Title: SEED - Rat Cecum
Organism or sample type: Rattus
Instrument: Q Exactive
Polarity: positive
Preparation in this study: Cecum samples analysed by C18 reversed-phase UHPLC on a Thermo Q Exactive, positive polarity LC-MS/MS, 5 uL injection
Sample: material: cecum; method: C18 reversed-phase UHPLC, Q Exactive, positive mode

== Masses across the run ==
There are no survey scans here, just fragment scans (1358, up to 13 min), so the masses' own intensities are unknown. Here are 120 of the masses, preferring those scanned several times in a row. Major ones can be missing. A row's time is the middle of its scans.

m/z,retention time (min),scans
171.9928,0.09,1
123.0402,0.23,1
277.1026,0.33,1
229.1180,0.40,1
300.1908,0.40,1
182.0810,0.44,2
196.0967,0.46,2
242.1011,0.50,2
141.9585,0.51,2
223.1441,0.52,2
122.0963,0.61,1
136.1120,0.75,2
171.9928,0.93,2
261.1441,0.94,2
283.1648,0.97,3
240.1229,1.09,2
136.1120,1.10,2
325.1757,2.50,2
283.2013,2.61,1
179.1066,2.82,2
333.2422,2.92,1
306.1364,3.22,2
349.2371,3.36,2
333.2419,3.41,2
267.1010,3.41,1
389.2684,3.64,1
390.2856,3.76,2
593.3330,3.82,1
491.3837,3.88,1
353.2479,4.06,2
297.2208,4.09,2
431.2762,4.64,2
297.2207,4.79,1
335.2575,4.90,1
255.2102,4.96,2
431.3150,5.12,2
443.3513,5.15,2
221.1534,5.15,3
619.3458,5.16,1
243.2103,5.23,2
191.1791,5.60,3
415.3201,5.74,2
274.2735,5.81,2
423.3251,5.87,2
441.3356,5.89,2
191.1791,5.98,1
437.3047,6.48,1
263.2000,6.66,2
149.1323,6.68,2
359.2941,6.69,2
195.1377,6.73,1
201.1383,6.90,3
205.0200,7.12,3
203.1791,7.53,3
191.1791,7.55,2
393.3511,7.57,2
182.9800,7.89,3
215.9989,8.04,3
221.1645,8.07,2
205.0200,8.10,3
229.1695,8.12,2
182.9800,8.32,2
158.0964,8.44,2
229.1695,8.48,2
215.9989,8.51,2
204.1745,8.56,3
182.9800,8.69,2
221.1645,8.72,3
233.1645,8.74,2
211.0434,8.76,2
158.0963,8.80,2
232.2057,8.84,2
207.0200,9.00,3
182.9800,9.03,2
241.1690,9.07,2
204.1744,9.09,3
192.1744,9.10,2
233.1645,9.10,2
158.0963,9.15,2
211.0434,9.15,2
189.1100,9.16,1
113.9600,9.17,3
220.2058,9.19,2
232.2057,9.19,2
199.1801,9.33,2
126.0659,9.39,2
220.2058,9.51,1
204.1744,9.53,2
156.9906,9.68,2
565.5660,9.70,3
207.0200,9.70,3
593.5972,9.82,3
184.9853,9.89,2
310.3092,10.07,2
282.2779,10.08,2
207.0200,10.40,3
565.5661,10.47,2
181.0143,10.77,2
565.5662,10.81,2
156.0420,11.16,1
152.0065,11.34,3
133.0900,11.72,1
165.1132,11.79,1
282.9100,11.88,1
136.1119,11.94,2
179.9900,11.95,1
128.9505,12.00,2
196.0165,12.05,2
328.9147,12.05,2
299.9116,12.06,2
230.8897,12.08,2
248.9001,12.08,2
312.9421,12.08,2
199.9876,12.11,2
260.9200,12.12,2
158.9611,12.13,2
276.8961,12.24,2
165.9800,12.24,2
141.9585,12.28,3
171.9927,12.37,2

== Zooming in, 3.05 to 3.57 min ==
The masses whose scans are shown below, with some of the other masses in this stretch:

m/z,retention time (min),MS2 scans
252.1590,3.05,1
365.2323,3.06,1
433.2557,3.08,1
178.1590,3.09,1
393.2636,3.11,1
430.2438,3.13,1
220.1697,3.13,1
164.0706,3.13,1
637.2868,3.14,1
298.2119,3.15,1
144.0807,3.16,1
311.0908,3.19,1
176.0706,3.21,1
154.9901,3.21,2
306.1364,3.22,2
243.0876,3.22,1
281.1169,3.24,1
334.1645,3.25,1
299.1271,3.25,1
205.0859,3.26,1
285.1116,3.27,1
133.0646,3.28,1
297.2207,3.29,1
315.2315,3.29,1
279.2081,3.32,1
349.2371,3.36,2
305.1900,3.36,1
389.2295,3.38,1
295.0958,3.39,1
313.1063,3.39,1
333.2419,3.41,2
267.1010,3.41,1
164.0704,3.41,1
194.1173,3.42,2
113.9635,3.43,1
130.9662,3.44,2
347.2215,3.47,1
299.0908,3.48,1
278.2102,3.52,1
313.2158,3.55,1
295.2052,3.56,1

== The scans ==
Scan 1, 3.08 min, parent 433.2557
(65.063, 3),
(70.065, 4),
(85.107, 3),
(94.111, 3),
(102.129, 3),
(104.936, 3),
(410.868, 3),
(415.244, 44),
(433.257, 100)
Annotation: Composition C23H38NaO6+; not identified further. A better scan would help confirm this.
Peak assignments: 433.257 = C23H38NaO6+ precursor; 415.244 = C23H36NaO5+ (H2O lost)

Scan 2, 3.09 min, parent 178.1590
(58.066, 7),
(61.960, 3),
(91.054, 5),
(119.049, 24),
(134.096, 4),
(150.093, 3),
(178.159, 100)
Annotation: Ion formula probably C12H20N+.

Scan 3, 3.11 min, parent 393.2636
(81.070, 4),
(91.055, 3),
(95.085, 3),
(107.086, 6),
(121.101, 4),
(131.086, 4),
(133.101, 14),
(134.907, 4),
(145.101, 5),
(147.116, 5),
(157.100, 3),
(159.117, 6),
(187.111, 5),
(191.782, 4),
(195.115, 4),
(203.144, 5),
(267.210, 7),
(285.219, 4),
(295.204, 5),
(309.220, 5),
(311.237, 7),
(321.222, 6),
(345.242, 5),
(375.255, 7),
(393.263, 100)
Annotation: Ion formula probably C23H37O5+.
Peak assignments: 393.263 = C23H37O5+ precursor; 345.242 = C22H33O3+ (CH4O2 lost); 321.222 = C23H29O+; 311.237 = C22H31O+; 309.220 = C22H29O+; 295.204 = C21H27O+; 267.210 = C20H27+; 187.111 = C13H15O+; 159.117 = C12H15+; 157.100 = C12H13+; 145.101 = C11H13+; 133.101 = C10H13+; 131.086 = C10H11+; 121.101 = C9H13+; 107.086 = C8H11+; 95.085 = C7H11+; 91.055 = C7H7+; 81.070 = C6H9+

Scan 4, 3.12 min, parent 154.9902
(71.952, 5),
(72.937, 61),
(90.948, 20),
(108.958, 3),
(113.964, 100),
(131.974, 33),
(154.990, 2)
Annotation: Reads as inorganic or metal-containing ion.

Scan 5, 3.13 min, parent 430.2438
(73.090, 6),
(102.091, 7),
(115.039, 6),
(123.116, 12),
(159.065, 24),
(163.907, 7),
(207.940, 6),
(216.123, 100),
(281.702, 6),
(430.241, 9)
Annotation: [M+H]+ of C21H35NO8, probably COC(=O)CCC(=O)OCCN1C(C)(C)CC(OC(=O)CCC(=O)OC)CC1(C)C.
Peak assignments: 430.241 = C21H36NO8+ precursor; 216.123 = C10H18NO4+; 159.065 = C7H11O4+; 123.116 = C9H15+; 115.039 = C5H7O3+; 102.091 = C5H12NO+
Structure candidates for C21H35NO8 [M+H]+, most likely first: COC(=O)CCC(=O)OCCN1C(C)(C)CC(OC(=O)CCC(=O)OC)CC1(C)C (76%); not listed (24%)

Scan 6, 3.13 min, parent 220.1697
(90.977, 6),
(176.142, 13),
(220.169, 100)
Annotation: Ion C14H22NO+, likely [M+H]+ of C14H21NO; structure open. A better scan would help confirm this.
Peak assignments: 220.169 = C14H22NO+ precursor; 176.142 = C12H18N+ (C2H4O lost)

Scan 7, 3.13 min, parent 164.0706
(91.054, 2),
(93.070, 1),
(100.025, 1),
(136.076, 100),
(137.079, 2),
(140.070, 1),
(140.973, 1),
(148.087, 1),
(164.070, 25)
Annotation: Composition C9H10NO2+; not identified further.
Peak assignments: 164.070 = C9H10NO2+ precursor; 136.076 = C8H10NO+ (CO lost)

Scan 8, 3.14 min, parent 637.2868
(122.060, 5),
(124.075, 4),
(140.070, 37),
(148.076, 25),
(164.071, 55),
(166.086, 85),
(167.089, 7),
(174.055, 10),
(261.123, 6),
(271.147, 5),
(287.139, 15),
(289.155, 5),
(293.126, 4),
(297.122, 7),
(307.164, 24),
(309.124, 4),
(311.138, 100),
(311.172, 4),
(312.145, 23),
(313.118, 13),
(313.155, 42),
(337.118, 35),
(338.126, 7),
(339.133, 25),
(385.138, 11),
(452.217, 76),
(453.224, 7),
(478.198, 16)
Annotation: Ion formula probably C33H41N4O9+. A better scan would help confirm this.
Peak assignments: 478.198 = C26H28N3O6+; 453.224 = C22H33N2O8+; 452.217 = C25H30N3O5+; 385.138 = C17H23NO9+•; 339.133 = C19H19N2O4+; 337.118 = C19H17N2O4+; 313.155 = C18H21N2O3+; 313.118 = C17H17N2O4+; 312.145 = C15H22NO6+; 311.138 = C18H19N2O3+; 307.164 = C16H23N2O4+; 289.155 = C16H21N2O3+; 287.139 = C16H19N2O3+; 271.147 = C21H19+; 261.123 = C14H17N2O3+; 174.055 = C10H8NO2+; 166.086 = C9H12NO2+; 164.071 = C9H10NO2+; 148.076 = C9H10NO+; 140.070 = C7H10NO2+; 124.075 = C7H10NO+; 122.060 = C7H8NO+

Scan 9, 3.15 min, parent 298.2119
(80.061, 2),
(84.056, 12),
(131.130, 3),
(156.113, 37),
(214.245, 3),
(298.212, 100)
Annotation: Formula candidates: C15H28N3O3+ 0.56. If right, neutral C15H27N3O3, [M+H]+. Assuming C15H28N3O3+: peaks explained: 156.113 C7H14N3O+, 84.056 C3H6N3+.

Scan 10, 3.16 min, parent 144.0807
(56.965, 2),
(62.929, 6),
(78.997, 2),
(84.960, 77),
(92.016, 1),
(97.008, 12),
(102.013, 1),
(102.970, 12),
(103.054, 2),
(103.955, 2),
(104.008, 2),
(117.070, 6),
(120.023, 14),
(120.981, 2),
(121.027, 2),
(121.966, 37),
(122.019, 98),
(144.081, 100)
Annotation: Composition C10H10N+; not identified further. This ion alone may not settle the call. Some main peaks are unassigned, so the spectrum may be mixed.

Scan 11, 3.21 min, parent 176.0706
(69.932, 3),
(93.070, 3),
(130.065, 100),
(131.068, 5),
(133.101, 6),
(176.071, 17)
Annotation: [M+H]+ of C10H9NO2, probably Indole-3-acetic acid, O=C(O)Cc1c[nH]c2ccccc12. Class: Indoles and derivatives.
Peak assignments: 176.071 = C10H10NO2+ precursor; 130.065 = C9H8N+ indolylmethyl (quinolinium)
Structure candidates for C10H9NO2 [M+H]+, most likely first: Indole-3-acetic acid, O=C(O)Cc1c[nH]c2ccccc12 (77%); not listed (23%)

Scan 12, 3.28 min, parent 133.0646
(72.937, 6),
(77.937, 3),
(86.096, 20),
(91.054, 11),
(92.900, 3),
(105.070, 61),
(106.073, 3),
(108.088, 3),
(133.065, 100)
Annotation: Precursor loses CO to 105.070, C2H2O to 91.054. By mass alone: 105.070 C8H9+, 91.054 C7H7+, 86.096 C5H12N+. Commonly read as 91.054 (benzyl or tropylium), 86.096 (leucine or isoleucine immonium), though other structures fit.

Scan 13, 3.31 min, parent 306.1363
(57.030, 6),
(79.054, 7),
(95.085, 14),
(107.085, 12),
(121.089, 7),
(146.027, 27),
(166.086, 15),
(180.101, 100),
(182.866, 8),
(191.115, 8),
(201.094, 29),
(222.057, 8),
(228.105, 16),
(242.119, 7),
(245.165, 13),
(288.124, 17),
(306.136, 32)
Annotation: Ion C13H24NO5S+, likely [M+H]+ of C13H23NO5S; structure open. Class: Carboxylic acids and derivatives. A better scan would help confirm this.
Peak assignments: 306.136 = C13H24NO5S+ precursor; 228.105 = C11H18NO2S+ (C2H6O3 lost); 201.094 = C10H17O2S+; 180.101 = C10H14NO2+; 166.086 = C9H12NO2+; 146.027 = C5H8NO2S+; 107.085 = C8H11+; 95.085 = C7H11+; 79.054 = C6H7+

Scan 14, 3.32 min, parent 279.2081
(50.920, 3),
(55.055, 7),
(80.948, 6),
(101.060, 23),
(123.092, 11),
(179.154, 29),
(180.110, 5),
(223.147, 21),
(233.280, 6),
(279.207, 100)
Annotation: By mass alone: 123.092 C7H11N2+, 101.060 C5H9O2+, 55.055 C4H7+.

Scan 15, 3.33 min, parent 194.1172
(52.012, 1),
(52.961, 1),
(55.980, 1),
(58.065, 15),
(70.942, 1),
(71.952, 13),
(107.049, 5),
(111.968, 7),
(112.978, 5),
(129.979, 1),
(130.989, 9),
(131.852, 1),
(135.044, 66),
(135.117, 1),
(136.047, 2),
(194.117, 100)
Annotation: Ion C11H16NO2+, likely [M]+ of C11H16NO2; structure open.
Peak assignments: 194.117 = C11H16NO2+ precursor; 135.044 = C8H7O2+ (C3H9N lost); 107.049 = C7H7O+ (C4H9NO lost); 58.065 = C3H8N+
Structure candidates for C11H16NO2 [M]+, most likely first: (4-carboxyphenyl)methyl-trimethylazanium, C[N+](C)(C)Cc1ccc(C(=O)O)cc1 (48%); (3-carboxyphenyl)methyl-trimethylazanium, C[N+](C)(C)Cc1cccc(C(=O)O)c1 (3%); not listed (49%)

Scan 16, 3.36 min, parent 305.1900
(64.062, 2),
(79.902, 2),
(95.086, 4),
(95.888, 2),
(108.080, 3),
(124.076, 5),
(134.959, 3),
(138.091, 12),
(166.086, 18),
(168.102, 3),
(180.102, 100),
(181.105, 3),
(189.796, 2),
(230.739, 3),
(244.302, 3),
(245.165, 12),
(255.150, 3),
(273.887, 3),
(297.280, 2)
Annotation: Unassigned.

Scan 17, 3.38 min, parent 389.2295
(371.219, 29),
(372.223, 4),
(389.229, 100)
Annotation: [M+Na]+ of C21H34O5; best candidate, uncertain: Arbaprostil, CCCCCC(C)(O)C=CC1C(O)CC(=O)C1CC=CCCCC(=O)O. Class: Fatty Acyls.
Peak assignments: 389.229 = C21H34NaO5+ precursor; 371.219 = C21H32NaO4+ (H2O lost)
Structure candidates for C21H34O5 [M+Na]+, most likely first: Arbaprostil, CCCCCC(C)(O)C=CC1C(O)CC(=O)C1CC=CCCCC(=O)O (65%); Prostaglandin E2 methyl ester, CCCCCC(O)C=CC1C(O)CC(=O)C1CC=CCCCC(=O)OC (4%); CCCCCC(O)C=CC1C(CCCCCCC(=O)O)=C(C=O)CC1O (3%); not listed (28%)

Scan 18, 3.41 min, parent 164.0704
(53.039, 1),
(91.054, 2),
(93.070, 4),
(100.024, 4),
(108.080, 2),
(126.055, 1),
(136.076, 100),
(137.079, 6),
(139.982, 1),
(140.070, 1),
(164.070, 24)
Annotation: Composition C9H10NO2+; not identified further. A better scan would help confirm this.
Peak assignments: 164.070 = C9H10NO2+ precursor; 136.076 = C8H10NO+ (CO lost); 93.070 = C7H9+ (C2HNO2 lost)

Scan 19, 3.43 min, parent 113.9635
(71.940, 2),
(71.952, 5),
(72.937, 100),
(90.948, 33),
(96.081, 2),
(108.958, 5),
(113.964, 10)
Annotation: Reads as inorganic or metal-containing ion.

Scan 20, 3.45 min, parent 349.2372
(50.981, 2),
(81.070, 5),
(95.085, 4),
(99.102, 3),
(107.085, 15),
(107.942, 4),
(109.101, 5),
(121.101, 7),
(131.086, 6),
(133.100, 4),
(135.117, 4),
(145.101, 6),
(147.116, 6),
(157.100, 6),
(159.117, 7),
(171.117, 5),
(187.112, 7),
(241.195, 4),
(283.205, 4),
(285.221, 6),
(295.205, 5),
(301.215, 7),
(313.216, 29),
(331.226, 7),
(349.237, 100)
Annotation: Ion C21H33O4+, likely [M+H]+ of C21H32O4; structure open.
Peak assignments: 349.237 = C21H33O4+ precursor; 331.226 = C21H31O3+ (H2O lost); 313.216 = C21H29O2+ (2 H2O lost); 301.215 = C20H29O2+ (CH4O2 lost); 295.205 = C21H27O+ (3 H2O lost); 285.221 = C20H29O+ (CH2O2 + H2O lost); 283.205 = C20H27O+; 241.195 = C18H25+; 187.112 = C13H15O+; 171.117 = C13H15+; 159.117 = C12H15+; 147.116 = C11H15+; 145.101 = C11H13+; 135.117 = C10H15+; 133.100 = C10H13+; 131.086 = C10H11+; 121.101 = C9H13+; 109.101 = C8H13+; 107.085 = C8H11+; 95.085 = C7H11+; 81.070 = C6H9+
Structure candidates for C21H32O4 [M+H]+, most likely first: Alfadolone, CC12CC(=O)C3C(CCC4CC(O)CCC43C)C1CCC2C(=O)CO (35%); CC1(O)CCC2C(CCC3C2C(=O)CC2(C)C(C(=O)CO)CCC32)C1 (13%); CC(=O)C1(O)CCC2C3CCC4CC(O)CCC4(C)C3C(=O)CC21C (12%); CC(=O)C1CCC2C3CCC4CC(O)C(O)CC4(C)C3C(=O)CC12C (8%); CC(=O)C1CCC2C1(C)CCC1C23CCC2(O)CC(O)CCC12CO3 (7%); not listed (25%)

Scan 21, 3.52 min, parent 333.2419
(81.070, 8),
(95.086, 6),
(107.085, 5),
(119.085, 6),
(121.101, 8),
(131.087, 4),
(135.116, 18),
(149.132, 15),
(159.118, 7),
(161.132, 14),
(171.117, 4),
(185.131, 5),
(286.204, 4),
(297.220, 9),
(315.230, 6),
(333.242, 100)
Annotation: Composition C21H33O3+; not identified further.
Peak assignments: 333.242 = C21H33O3+ precursor; 171.117 = C13H15+; 161.132 = C12H17+; 159.118 = C12H15+; 149.132 = C11H17+; 135.116 = C10H15+; 121.101 = C9H13+; 119.085 = C9H11+; 107.085 = C8H11+; 95.086 = C7H11+; 81.070 = C6H9+

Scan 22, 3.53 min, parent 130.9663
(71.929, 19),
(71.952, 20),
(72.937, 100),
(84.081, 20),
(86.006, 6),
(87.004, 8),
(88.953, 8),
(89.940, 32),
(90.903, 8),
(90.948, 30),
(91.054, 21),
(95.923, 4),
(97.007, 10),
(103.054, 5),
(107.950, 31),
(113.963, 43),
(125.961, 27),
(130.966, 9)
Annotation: Reads as inorganic or metal-containing ion.

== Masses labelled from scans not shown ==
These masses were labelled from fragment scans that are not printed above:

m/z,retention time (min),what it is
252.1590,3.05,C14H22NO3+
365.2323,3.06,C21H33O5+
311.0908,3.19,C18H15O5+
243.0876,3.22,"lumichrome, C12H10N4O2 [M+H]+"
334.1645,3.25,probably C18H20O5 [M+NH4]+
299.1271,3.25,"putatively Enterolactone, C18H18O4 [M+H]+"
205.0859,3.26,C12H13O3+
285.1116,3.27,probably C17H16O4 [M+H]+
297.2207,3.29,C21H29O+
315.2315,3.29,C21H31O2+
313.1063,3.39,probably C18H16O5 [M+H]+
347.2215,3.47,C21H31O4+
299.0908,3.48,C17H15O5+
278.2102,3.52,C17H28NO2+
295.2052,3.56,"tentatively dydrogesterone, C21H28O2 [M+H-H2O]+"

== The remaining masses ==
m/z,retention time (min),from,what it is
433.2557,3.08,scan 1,probably C23H38NaO6+
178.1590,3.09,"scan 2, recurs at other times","tentatively C12H20N+ (perhaps background, or a peak's tail)"
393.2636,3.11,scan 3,tentatively C23H37O5+
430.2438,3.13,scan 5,"likely COC(=O)CCC(=O)OCCN1C(C)(C)CC(OC(=O)CCC(=O)OC)CC1(C)C, C21H35NO8 [M+H]+, usually a lab contaminant"
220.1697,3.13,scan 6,probably C14H21NO [M+H]+
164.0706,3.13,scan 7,C9H10NO2+
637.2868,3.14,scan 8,tentatively C33H41N4O9+
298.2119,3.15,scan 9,unlabelled
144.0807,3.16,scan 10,probably C10H10N+ (the spectrum may be mixed)
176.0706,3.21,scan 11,"likely Indole-3-acetic acid, C10H9NO2 [M+H]+"
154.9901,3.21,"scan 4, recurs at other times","probably an inorganic or metal-containing ion (perhaps background, or a peak's tail)"
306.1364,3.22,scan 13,probably C13H23NO5S [M+H]+
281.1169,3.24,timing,probably [M+H-H2O]+ of the molecule that gives 299.1271 (putatively Enterolactone)
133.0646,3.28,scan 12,unlabelled
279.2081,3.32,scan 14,unlabelled
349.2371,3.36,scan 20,probably C21H32O4 [M+H]+
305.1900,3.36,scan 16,unlabelled
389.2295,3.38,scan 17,"tentatively Arbaprostil, C21H34O5 [M+Na]+"
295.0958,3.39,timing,probably [M+H-H2O]+ of the molecule that gives 313.1063 (C18H16O5)
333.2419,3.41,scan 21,C21H33O3+
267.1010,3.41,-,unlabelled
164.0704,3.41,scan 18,probably C9H10NO2+
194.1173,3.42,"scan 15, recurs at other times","probably C11H16NO2 [M]+ (perhaps background, or a peak's tail)"
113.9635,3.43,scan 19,probably an inorganic or metal-containing ion
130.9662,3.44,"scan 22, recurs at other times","probably an inorganic or metal-containing ion (perhaps background, or a peak's tail)"
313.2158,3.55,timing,probably [M+H]+ of the molecule that gives 295.2052 (tentatively dydrogesterone)

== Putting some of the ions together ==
- At 3.25 min, 2 masses probably come from one molecule, putatively Enterolactone (C18H18O4): 299.1271 [M+H]+ and 281.1169 [M+H-H2O]+.
- At 3.39 min, 2 masses probably come from one molecule, C18H16O5: 313.1063 [M+H]+ and 295.0958 [M+H-H2O]+.
- At 3.56 min, 2 masses probably come from one molecule, tentatively dydrogesterone (C21H28O2): 295.2052 [M+H-H2O]+ and 313.2158 [M+H]+.